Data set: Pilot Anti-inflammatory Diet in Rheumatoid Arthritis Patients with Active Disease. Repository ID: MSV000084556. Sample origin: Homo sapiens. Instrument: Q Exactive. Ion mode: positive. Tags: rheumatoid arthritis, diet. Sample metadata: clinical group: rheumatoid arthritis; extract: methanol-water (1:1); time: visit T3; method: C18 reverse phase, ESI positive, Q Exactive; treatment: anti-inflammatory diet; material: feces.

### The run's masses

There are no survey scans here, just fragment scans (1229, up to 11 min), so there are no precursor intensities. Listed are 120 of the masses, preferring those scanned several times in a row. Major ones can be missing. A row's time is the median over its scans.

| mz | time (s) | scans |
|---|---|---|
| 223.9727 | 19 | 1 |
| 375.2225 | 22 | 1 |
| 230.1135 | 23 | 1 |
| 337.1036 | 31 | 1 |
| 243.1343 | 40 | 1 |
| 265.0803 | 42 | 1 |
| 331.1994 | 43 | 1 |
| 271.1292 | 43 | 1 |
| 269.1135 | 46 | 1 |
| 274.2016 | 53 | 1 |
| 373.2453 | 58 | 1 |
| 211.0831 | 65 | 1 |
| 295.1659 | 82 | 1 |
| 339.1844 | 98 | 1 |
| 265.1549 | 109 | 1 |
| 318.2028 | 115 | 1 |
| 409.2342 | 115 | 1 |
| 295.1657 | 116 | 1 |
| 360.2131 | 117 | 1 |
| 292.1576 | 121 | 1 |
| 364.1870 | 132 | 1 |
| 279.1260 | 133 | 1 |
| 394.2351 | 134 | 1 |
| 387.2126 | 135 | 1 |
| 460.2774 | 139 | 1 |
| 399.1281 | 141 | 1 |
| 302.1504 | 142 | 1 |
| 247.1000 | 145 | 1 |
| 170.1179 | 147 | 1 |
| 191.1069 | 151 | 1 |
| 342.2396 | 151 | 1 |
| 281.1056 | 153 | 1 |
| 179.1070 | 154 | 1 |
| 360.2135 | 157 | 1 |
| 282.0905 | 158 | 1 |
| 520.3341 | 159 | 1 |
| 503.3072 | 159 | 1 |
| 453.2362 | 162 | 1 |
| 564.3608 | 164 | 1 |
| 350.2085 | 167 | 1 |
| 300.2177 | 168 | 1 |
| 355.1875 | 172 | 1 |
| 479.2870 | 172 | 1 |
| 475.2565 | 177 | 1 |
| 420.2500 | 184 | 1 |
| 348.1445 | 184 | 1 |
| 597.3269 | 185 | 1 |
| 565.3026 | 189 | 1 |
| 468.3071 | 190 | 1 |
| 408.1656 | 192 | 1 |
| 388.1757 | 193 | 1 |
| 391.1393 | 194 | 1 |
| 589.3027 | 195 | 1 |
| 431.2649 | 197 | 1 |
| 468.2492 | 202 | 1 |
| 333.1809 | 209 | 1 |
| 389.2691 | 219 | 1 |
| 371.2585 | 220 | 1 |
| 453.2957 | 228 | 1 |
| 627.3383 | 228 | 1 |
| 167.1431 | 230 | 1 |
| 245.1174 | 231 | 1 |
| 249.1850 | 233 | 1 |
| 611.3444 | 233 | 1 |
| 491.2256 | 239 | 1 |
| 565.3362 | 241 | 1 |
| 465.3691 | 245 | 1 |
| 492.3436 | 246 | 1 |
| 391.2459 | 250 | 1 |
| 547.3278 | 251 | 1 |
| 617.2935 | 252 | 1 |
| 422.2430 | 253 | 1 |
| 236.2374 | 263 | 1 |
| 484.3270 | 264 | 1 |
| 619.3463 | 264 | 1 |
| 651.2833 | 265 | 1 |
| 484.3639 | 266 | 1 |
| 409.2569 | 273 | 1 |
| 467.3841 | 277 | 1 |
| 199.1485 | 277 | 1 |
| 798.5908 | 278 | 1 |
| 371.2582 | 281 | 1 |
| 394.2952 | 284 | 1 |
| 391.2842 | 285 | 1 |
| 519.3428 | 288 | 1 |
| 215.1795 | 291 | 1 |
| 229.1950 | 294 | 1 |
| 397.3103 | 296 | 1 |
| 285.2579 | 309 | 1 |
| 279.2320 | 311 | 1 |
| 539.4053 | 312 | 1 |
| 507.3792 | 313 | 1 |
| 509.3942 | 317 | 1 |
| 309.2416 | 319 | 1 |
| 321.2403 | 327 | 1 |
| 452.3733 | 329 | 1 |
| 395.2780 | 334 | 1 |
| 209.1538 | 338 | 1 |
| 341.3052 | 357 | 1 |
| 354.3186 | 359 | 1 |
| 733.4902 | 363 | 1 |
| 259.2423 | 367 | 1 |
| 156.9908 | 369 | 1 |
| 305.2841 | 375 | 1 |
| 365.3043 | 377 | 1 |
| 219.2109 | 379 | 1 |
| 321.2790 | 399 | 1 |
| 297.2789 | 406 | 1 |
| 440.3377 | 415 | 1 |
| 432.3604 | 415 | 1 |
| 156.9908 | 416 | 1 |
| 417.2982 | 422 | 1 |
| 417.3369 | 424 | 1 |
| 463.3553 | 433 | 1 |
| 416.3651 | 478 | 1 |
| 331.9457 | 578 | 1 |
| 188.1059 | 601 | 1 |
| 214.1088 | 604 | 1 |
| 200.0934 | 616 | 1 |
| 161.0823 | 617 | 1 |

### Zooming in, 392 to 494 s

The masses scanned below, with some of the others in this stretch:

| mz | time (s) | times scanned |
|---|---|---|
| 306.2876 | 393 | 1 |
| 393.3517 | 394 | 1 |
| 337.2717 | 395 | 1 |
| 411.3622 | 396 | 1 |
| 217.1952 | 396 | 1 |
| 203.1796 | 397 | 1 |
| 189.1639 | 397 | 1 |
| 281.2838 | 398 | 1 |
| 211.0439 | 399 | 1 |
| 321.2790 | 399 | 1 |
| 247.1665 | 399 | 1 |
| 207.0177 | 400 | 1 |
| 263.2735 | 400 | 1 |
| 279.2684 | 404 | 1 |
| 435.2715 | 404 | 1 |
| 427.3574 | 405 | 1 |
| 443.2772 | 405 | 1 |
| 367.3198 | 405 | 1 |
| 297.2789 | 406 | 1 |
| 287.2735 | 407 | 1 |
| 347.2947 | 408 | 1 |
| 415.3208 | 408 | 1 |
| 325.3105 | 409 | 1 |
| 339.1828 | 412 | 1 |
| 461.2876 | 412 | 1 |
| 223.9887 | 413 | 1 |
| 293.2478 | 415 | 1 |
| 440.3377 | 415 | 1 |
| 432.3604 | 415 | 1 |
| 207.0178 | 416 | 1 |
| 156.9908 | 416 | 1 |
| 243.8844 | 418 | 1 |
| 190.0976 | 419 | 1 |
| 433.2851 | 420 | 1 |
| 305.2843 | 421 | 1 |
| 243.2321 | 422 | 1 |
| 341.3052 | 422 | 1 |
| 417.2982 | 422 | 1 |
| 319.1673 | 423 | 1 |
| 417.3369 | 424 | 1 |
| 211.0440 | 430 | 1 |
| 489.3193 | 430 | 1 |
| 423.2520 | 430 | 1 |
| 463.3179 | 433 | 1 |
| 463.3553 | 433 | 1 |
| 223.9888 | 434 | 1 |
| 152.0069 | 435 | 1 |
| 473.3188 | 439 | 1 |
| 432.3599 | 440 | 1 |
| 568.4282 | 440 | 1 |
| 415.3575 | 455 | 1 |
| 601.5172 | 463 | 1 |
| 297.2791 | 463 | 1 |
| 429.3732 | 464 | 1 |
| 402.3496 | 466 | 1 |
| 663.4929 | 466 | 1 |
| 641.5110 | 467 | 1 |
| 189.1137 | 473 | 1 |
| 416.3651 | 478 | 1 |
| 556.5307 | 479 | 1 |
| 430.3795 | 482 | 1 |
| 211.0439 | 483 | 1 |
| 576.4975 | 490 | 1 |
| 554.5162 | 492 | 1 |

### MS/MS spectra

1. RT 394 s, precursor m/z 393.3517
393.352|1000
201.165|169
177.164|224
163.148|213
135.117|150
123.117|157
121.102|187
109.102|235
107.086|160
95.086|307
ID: Ion formula C29H45+; adduct and structure open.
Peak formulas, by exact mass:
  95.086: C7H11+
  107.086: C8H11+
  109.102: C8H13+
  121.102: C9H13+
  123.117: C9H15+
  135.117: C10H15+
  163.148: C12H19+
  177.164: C13H21+
  201.165: C15H21+
  393.352: C29H45+ (precursor)

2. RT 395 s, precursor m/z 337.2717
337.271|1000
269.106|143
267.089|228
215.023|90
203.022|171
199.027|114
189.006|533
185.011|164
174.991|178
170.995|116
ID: No confident formula. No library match.

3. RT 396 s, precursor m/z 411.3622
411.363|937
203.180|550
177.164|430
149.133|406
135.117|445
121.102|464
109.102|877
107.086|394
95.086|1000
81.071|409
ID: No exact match. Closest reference: 24(S)-hydroxycholesterol, CC(C)C(O)CCC(C)C1CCC2C3CC=C4CC(O)CCC4(C)C3CCC12C ([M+H-H2O]+ 385.3465), shifted by +26.0157 (+C2H2). That gives C29H47O+. Reads as C2H2 more (two carbons and a double bond). The link is tentative.
Peak formulas, by exact mass:
  81.071: C6H9+
  95.086: C7H11+
  107.086: C8H11+
  109.102: C8H13+
  121.102: C9H13+
  135.117: C10H15+
  149.133: C11H17+
  177.164: C13H21+
  203.180: C15H23+
  411.363: C29H47O+ (precursor)

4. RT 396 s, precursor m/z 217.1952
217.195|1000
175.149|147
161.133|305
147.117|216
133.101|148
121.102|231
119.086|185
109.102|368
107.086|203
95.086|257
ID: Ion formula C16H25+; adduct and structure open.
Peak formulas, by exact mass:
  95.086: C7H11+
  107.086: C8H11+
  109.102: C8H13+
  119.086: C9H11+
  121.102: C9H13+
  133.101: C10H13+
  147.117: C11H15+
  161.133: C12H17+
  175.149: C13H19+
  217.195: C16H25+ (precursor)

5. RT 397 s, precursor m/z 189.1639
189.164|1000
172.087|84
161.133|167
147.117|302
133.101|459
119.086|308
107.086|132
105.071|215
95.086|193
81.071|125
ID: Ion formula C14H21+; adduct and structure open.
Peak formulas, by exact mass:
  81.071: C6H9+
  95.086: C7H11+
  105.071: C8H9+
  107.086: C8H11+
  119.086: C9H11+
  133.101: C10H13+
  147.117: C11H15+
  161.133: C12H17+
  189.164: C14H21+ (precursor)

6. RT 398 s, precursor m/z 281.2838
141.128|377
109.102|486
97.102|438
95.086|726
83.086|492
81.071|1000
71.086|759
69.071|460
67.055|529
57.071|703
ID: Level 3: related to FA 18:1, with +CH2 -O (-1.9793 Da). Ion C19H37O+, neutral C19H36O. Treat the relationship as a lead only.
Peak formulas, by exact mass:
  57.071: C4H9+
  67.055: C5H7+
  69.071: C5H9+
  71.086: C5H11+
  81.071: C6H9+
  83.086: C6H11+
  95.086: C7H11+
  97.102: C7H13+
  109.102: C8H13+
  141.128: C9H17O+

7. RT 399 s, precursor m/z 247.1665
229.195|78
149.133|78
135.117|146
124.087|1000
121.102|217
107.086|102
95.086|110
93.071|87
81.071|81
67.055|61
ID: Ion formula C12H19N6+; adduct and structure open.
Peak formulas, by exact mass:
  67.055: C5H7+
  81.071: C6H9+
  93.071: C7H9+
  95.086: C7H11+
  107.086: C8H11+
  124.087: C6H10N3+

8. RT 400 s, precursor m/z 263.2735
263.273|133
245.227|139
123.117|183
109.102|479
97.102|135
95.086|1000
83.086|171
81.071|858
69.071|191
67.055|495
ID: Ion formula C19H35+; adduct and structure open.
Peak formulas, by exact mass:
  67.055: C5H7+
  69.071: C5H9+
  81.071: C6H9+
  83.086: C6H11+
  95.086: C7H11+
  97.102: C7H13+
  109.102: C8H13+
  123.117: C9H15+
  263.273: C19H35+ (precursor)

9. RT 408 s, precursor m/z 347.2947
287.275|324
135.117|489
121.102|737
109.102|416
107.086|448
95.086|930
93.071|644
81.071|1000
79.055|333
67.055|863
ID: Likely the lipid FA 23:4 (C23H38O2, [M+H]+).
Peak formulas, by exact mass:
  67.055: C5H7+
  79.055: C6H7+
  81.071: C6H9+
  93.071: C7H9+
  95.086: C7H11+
  107.086: C8H11+
  109.102: C8H13+
  121.102: C9H13+
  135.117: C10H15+
  287.275: C21H35+

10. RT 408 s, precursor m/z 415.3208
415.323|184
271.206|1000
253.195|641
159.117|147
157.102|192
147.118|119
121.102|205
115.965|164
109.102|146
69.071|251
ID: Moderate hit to diosgenin, CC1CCC2(OC1)OC1CC3C4CC=C5CC(O)CCC5(C)C4CCC3(C)C1C2C; C27H42O3 as [M+H]+. The formula is firmer than the structure. (Lipids and lipid-like molecules / Prenol lipids).
Peak formulas, by exact mass:
  69.071: C5H9+
  109.102: C8H13+
  121.102: C9H13+
  147.118: C11H15+
  157.102: C12H13+
  159.117: C12H15+
  253.195: C19H25+
  271.206: C19H27O+
  415.323: C27H43O3+ (precursor)

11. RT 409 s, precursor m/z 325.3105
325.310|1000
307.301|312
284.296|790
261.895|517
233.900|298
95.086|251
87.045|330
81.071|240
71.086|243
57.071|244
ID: Ion formula C21H41O2+; adduct and structure open.
Peak formulas, by exact mass:
  57.071: C4H9+
  71.086: C5H11+
  81.071: C6H9+
  87.045: C4H7O2+
  95.086: C7H11+
  307.301: C21H39O+
  325.310: C21H41O2+ (precursor)

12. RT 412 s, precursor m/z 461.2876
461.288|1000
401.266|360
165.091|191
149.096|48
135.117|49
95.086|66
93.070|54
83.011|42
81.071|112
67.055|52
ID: C25H42NaO6+; most likely C25H42O6 as [M+Na]+. No structure assigned.
Peak formulas, by exact mass:
  67.055: C5H7+
  81.071: C6H9+
  83.011: C2H4NaO2+
  93.070: C7H9+
  95.086: C7H11+
  135.117: C10H15+
  149.096: C10H13O+
  165.091: C10H13O2+
  461.288: C25H42NaO6+ (precursor)

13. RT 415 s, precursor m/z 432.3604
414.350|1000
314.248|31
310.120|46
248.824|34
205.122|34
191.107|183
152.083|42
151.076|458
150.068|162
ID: Mass differences fit H2O to 414.350. Formula candidates: C26H46N3O2+ 0.55. Top candidate: [M+H]+ of C26H45N3O2. Under C26H46N3O2+: assigned product ions: 414.350 C26H44N3O+, 191.107 C12H15O2+, 152.083 C7H10N3O+, 151.076 C9H11O2+, 150.068 C7H8N3O+. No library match.

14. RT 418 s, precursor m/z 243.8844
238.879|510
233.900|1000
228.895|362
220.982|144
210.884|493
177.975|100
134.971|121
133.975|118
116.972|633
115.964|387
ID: Likely inorganic or metal-containing ion.

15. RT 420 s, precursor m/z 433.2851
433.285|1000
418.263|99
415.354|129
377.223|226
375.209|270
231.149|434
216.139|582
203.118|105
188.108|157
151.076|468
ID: [M+H]+ of C28H36N2O2, probably CCOc1ccc2c(c1)C(C)=CC(C)(C)N2c1cc(OCC)cc2c1NC(C)(C)C=C2C.
Ranked candidates for C28H36N2O2 [M+H]+:
  CCOc1ccc2c(c1)C(C)=CC(C)(C)N2c1cc(OCC)cc2c1NC(C)(C)C=C2C 0.73
  other 0.27
Peak formulas, by exact mass:
  151.076: C9H11O2+
  188.108: C12H14NO+
  203.118: C12H15N2O+
  216.139: C14H18NO+
  231.149: C14H19N2O+
  375.209: C24H27N2O2+
  377.223: C24H29N2O2+
  418.263: C27H34N2O2+•
  433.285: C28H37N2O2+ (precursor)

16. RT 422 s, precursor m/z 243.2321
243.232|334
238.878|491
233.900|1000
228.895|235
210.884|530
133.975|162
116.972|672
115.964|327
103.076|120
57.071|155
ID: Ion formula C15H31O2+; adduct and structure open. A better scan would help confirm this. Some main peaks are unassigned, so the spectrum may be mixed.

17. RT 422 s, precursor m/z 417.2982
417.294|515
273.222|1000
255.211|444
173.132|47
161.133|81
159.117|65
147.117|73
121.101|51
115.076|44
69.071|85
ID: Fragments with one fitting formula: 161.133 C12H17+, 159.117 C12H15+, 147.117 C11H15+, 121.101 C9H13+. Formula candidates: C24H42NaO4+ 0.14. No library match.

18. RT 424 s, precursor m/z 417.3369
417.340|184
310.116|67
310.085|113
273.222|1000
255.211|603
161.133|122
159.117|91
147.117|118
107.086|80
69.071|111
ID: Formula C27H44O3, ion [M+H]+. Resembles Tigogenin (C1C2OC3(CCC(C)CO3)C(C)C2C2(C)CCC3C(CCC4CC(O)CCC43C)C12) but not peak for peak; possibly an isomer. Belongs to Prenol lipids.
Peak formulas, by exact mass:
  69.071: C5H9+
  147.117: C11H15+
  159.117: C12H15+
  161.133: C12H17+
  255.211: C19H27+
  273.222: C19H29O+
  417.340: C27H45O3+ (precursor)

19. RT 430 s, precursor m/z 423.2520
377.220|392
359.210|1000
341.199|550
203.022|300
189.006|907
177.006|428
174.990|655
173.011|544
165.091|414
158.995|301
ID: No confident formula. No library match.

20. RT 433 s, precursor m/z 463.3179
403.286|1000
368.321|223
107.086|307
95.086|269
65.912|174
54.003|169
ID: Fragments with one fitting formula: 107.086 C8H11+, 95.086 C7H11+. Formula candidates: C26H43N2O5+ 0.10. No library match.

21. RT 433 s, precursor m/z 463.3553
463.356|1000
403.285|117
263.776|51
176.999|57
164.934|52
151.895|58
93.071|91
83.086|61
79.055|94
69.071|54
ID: Ion formula C30H48NaO2+; adduct and structure open. This ion alone may not settle the call.

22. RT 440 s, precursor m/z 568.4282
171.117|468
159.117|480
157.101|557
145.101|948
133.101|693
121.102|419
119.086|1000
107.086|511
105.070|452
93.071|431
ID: Fragments with one fitting formula: 171.117 C13H15+, 159.117 C12H15+, 157.101 C12H13+, 145.101 C11H13+, 133.101 C10H13+, 121.102 C9H13+, 119.086 C9H11+, 107.086 C8H11+, 105.070 C8H9+, 93.071 C7H9+. Formula candidates: C36H59NO2P+ 0.16. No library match.

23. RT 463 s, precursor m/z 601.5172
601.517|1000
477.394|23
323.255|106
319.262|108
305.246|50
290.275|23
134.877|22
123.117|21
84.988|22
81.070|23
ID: Ion formula probably C37H70NaO4+.
Peak formulas, by exact mass:
  81.070: C6H9+
  123.117: C9H15+
  305.246: C18H34NaO2+
  319.262: C19H36NaO2+
  601.517: C37H70NaO4+ (precursor)

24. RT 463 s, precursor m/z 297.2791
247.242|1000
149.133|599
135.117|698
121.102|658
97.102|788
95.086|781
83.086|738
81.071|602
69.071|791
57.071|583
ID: Tentatively the lipid FA 18:1 methyl ester (C19H36O2, [M+H]+).
Peak formulas, by exact mass:
  57.071: C4H9+
  69.071: C5H9+
  81.071: C6H9+
  83.086: C6H11+
  95.086: C7H11+
  97.102: C7H13+
  121.102: C9H13+
  135.117: C10H15+
  149.133: C11H17+
  247.242: C18H31+

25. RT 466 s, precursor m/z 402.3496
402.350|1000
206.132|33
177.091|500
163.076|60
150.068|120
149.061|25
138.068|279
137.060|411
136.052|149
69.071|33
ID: Formula candidates: C23H49NO2P+ 0.12. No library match.

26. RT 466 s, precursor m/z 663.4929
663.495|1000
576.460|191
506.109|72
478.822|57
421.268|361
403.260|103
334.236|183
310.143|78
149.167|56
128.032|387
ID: [M+Na]+ of C36H68N2O7; a weak lead is Topostin D (D640), CCCCCCCCCCCCCC(CC(=O)NCC(=O)NC(CO)C(=O)O)OC(=O)CCCCCCCCCCCC(C)C or something close to it. Likely class: Carboxylic acids and derivatives.
Peak formulas, by exact mass:
  128.032: C3H7NNaO3+
  334.236: C18H33NNaO3+
  421.268: C21H38N2NaO5+
  576.460: C33H63NNaO5+
  663.495: C36H68N2NaO7+ (precursor)

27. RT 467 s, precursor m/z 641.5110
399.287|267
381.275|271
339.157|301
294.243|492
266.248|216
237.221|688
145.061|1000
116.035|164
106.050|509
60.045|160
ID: Elutes with scan 26, and the two masses fit one molecule, C36H68N2O7, as [M+Na]+ there and [M+H]+ here. So this ion is probably C36H69N2O7+.
Ranked candidates for C36H68N2O7 [M+H]+:
  CC(C)CCCCCCCCCCCC(=O)OC(CCCCCCCCCCC(C)C)CC(=O)NCC(=O)NC(CO)C(=O)O 0.10
  Topostin D (D640), CCCCCCCCCCCCCC(CC(=O)NCC(=O)NC(CO)C(=O)O)OC(=O)CCCCCCCCCCCC(C)C 0.08
  other 0.82
Peak formulas, by exact mass:
  60.045: C2H6NO+
  106.050: C3H8NO3+
  116.035: C4H6NO3+
  145.061: C5H9N2O3+
  237.221: C16H29O+
  266.248: C17H32NO+
  294.243: C18H32NO2+
  381.275: C21H37N2O4+
  399.287: C21H39N2O5+

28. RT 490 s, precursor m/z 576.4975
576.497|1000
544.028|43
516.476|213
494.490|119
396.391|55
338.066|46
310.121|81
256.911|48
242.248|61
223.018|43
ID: Ion formula C34H67NNaO4+; adduct and structure open. This ion alone may not settle the call.

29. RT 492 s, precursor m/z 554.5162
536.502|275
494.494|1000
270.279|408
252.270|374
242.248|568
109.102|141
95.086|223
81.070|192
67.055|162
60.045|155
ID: C34H68NO4+; most likely C34H67NO4 as [M+H]+. No structure assigned.
Peak formulas, by exact mass:
  60.045: C2H6NO+
  67.055: C5H7+
  81.070: C6H9+
  95.086: C7H11+
  109.102: C8H13+
  242.248: C15H32NO+
  252.270: C17H34N+
  494.494: C32H64NO2+

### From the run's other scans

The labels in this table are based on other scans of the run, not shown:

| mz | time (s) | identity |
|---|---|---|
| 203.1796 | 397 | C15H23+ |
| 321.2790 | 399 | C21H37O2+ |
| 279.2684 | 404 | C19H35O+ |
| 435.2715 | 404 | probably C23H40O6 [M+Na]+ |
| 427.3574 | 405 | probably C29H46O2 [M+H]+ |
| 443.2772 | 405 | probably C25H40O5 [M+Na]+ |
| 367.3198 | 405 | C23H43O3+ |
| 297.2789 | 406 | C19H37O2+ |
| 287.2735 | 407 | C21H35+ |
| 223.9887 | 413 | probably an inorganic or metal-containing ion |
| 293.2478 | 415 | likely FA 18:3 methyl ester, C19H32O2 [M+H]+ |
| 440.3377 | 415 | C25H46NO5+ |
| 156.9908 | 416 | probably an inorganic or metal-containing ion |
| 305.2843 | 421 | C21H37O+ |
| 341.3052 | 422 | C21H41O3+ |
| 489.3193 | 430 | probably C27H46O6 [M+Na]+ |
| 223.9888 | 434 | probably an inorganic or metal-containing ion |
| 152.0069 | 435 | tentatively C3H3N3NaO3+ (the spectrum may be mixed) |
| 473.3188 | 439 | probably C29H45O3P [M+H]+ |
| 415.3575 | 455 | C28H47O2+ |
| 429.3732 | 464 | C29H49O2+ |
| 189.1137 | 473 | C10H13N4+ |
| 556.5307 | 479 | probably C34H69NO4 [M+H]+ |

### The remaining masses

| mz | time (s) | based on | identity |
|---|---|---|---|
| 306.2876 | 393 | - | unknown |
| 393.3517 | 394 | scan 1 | C29H45+ |
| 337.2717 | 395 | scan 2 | unknown |
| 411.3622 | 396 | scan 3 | C29H47O+ |
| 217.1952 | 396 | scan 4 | C16H25+ |
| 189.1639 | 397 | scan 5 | C14H21+ |
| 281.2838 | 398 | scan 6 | C19H37O+ |
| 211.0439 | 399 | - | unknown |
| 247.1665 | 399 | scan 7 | C12H19N6+ |
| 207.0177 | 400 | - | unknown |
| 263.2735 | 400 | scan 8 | C19H35+ |
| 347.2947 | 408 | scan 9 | likely FA 23:4, C23H38O2 [M+H]+ |
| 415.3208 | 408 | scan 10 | tentatively diosgenin or an isomer, C27H42O3 [M+H]+ |
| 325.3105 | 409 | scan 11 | C21H41O2+ |
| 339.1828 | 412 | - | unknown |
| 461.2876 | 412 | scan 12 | probably C25H42O6 [M+Na]+ |
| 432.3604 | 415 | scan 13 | unknown |
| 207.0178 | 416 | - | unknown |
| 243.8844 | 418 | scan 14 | probably an inorganic or metal-containing ion |
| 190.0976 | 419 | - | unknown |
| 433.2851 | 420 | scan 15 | likely CCOc1ccc2c(c1)C(C)=CC(C)(C)N2c1cc(OCC)cc2c1NC(C)(C)C=C2C, C28H36N2O2 [M+H]+, usually a lab contaminant |
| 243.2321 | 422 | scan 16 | probably C15H31O2+ (the spectrum may be mixed) |
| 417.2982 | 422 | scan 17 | unknown |
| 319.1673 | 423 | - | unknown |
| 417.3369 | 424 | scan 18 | tentatively Tigogenin or an isomer, C27H44O3 [M+H]+ |
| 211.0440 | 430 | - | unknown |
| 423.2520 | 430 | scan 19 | unknown |
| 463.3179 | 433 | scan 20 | unknown |
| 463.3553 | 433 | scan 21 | probably C30H48NaO2+ |
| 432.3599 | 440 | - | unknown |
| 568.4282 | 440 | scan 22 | unknown |
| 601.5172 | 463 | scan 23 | tentatively C37H70NaO4+ |
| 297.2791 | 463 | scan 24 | tentatively FA 18:1 methyl ester, C19H36O2 [M+H]+ |
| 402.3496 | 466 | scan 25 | unknown |
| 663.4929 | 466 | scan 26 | tentatively Topostin D (D640) or an isomer, C36H68N2O7 [M+Na]+ |
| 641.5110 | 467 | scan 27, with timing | probably [M+H]+ of the molecule that gives 663.4929 (tentatively Topostin D (D640) or an isomer) |
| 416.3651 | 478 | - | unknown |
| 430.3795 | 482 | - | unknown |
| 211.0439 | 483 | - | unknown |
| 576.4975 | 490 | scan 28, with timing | probably [M+Na]+ of the molecule that gives 554.5162 (C34H67NO4) |
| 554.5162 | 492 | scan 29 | probably C34H67NO4 [M+H]+ |

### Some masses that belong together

- At 466 s, 2 masses probably come from one molecule, tentatively Topostin D (D640) or an isomer (C36H68N2O7): 663.4929 [M+Na]+ and 641.5110 [M+H]+.
- At 492 s, 2 masses probably come from one molecule, C34H67NO4: 554.5162 [M+H]+ and 576.4975 [M+Na]+.